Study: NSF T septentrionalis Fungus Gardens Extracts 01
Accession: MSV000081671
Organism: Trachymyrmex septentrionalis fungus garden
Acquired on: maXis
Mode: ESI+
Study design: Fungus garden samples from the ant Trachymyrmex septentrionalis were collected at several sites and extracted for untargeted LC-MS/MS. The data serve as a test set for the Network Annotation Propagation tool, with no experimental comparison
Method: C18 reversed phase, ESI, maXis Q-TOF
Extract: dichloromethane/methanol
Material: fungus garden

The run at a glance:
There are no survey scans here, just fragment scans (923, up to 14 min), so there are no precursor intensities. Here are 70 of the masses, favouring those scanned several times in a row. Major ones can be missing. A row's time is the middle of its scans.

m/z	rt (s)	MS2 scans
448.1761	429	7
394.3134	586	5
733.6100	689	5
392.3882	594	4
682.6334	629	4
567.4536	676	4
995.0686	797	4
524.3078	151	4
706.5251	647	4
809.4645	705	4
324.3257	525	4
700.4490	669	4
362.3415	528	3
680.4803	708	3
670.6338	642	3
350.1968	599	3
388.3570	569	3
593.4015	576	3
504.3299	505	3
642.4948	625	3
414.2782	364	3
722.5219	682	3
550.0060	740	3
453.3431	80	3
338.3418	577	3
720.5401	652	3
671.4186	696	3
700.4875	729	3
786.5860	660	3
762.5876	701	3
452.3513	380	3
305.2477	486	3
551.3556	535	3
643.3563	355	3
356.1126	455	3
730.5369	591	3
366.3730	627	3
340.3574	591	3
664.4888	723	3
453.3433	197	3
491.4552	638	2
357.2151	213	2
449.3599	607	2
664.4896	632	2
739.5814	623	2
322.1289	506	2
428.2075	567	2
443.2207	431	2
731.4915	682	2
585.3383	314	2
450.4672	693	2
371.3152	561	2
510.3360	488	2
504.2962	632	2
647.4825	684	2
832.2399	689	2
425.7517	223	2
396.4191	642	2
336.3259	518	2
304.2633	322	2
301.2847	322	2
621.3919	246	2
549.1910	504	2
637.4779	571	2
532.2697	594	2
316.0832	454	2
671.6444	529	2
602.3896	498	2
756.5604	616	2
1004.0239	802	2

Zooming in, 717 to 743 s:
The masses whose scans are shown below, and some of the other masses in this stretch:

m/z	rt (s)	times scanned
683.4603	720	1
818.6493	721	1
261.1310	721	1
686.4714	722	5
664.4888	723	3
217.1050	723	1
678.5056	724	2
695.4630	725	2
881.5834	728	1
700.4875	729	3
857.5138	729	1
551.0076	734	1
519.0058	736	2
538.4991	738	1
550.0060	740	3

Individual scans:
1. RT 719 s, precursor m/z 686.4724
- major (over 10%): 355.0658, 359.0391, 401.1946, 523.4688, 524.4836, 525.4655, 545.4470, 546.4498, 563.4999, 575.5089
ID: Composition C35H70NNaO8P+; not identified further. A better scan would help confirm this.

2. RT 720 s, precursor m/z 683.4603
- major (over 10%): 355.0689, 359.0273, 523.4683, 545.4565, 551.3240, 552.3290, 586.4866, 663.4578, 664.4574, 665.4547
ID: Composition C36H69NaO8P+; not identified further. A better scan would help confirm this.

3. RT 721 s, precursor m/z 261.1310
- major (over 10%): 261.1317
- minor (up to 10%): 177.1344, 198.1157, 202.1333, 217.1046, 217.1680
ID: Tentatively pentaethylene glycol, OCCOCCOCCOCCOCCO (C10H22O6, [M+Na]+).

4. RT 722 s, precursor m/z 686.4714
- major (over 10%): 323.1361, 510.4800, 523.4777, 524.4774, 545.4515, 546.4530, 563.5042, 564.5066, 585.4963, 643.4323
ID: Tentatively the lipid PE 30:0 (C35H70NO8P, [M+Na]+).

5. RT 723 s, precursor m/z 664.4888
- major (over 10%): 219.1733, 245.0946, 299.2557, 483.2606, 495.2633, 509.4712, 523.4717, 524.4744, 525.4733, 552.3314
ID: Comes out with scan 4, and the two masses fit one molecule, C35H70NO8P, as [M+Na]+ there and [M+H]+ here. Fragments are those of a phosphatidylethanolamine. Mass fits PE 30:0, C35H70NO8P, as [M+H]+.
Peaks: 219.1733 C15H23O+ | 245.0946 C11H18O4P+ | 523.4717 C33H63O4+

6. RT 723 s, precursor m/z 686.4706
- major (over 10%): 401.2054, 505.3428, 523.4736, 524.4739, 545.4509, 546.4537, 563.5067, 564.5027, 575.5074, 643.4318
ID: Elutes with scan 5, and the two masses fit one molecule, C35H70NO8P, as [M+H]+ there and [M+Na]+ here. The ion is then C35H70NNaO8P+.
Peaks: 401.2054 C18H35NaO6P+ | 523.4736 C33H63O4+ | 545.4509 C33H62NaO4+ | 643.4318 C33H65NaO8P+ loss of C2H5N

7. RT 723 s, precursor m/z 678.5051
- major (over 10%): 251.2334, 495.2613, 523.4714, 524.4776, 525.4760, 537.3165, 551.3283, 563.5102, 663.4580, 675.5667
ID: Best ion formula, uncertain: C36H73NO8P+.
Peaks: 523.4714 C33H63O4+

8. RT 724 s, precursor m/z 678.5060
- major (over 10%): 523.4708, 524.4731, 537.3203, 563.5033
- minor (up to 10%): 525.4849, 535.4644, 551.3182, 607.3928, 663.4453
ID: C36H73NO8P+; most likely C36H72NO8P as [M+H]+. No structure assigned. Class: Glycerophospholipids.
Peaks: 523.4708 C33H63O4+ | 525.4849 C33H65O4+

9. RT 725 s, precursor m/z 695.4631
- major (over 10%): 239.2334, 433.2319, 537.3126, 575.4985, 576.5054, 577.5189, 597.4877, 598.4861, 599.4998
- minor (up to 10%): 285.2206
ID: C37H69NaO8P+; most likely C37H69O8P as [M+Na]+. No structure assigned.
Peaks: 285.2206 C20H29O+ | 433.2319 C19H39NaO7P+ | 575.4985 C35H68NaO4+ | 597.4877 C37H66NaO4+ loss of H3PO4 | 599.4998 C37H68NaO4+ loss of HO4P

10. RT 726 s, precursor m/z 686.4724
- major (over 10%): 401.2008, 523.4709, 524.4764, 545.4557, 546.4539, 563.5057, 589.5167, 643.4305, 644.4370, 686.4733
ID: Appears at about the same time as scan 5, and together they fit one molecule, C35H70NO8P, as [M+H]+ there and [M+Na]+ here. The ion is then C35H70NNaO8P+.
Peaks: 643.4305 C33H65NaO8P+ loss of C2H5N | 686.4733 C35H70NNaO8P+ (precursor)

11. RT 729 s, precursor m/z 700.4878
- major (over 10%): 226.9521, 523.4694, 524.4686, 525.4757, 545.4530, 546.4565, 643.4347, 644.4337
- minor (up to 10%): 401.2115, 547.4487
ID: Elutes with scan 8, and together they fit one molecule, C36H72NO8P, as [M+H]+ there and [M+Na]+ here. So this ion is probably C36H72NNaO8P+.
Peaks: 545.4530 C33H62NaO4+ | 547.4487 C31H64O5P+

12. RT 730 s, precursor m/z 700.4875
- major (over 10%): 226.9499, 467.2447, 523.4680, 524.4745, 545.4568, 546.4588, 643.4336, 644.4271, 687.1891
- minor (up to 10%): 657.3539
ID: Appears at about the same time as scan 8, and the two masses fit one molecule, C36H72NO8P, as [M+H]+ there and [M+Na]+ here. That would make the ion C36H72NNaO8P+.
Peaks: 523.4680 C31H64NaO4+ | 545.4568 C35H61O4+ | 644.4271 C32H64NNaO8P+ loss of C4H8

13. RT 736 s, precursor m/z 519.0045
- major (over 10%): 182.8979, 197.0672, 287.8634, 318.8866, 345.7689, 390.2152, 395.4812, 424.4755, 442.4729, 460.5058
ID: Reads as inorganic or metal-containing ion.

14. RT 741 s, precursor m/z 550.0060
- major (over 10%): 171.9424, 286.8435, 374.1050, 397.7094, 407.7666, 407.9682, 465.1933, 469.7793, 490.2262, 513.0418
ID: Reads as inorganic or metal-containing ion.

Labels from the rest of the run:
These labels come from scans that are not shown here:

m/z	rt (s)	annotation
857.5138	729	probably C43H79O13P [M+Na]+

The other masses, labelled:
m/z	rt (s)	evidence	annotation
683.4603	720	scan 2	probably C36H69NaO8P+
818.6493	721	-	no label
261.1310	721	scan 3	tentatively pentaethylene glycol, C10H22O6 [M+Na]+, usually a lab contaminant
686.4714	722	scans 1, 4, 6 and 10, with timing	probably [M+Na]+ of the molecule that gives 664.4888 (PE 30:0)
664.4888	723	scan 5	PE 30:0, C35H70NO8P [M+H]+
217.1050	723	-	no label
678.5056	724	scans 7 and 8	probably C36H72NO8P [M+H]+
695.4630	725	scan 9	probably C37H69O8P [M+Na]+
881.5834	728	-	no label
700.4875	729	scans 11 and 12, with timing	probably [M+Na]+ of the molecule that gives 678.5056 (C36H72NO8P)
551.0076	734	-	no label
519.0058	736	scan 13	probably an inorganic or metal-containing ion
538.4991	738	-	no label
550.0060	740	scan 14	probably an inorganic or metal-containing ion

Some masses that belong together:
- At 723 s, 2 masses probably come from one molecule, PE 30:0 (C35H70NO8P): 664.4888 [M+H]+ and 686.4714 [M+Na]+.
- At 724 s, 2 masses probably come from one molecule, C36H72NO8P: 678.5056 [M+H]+ and 700.4875 [M+Na]+.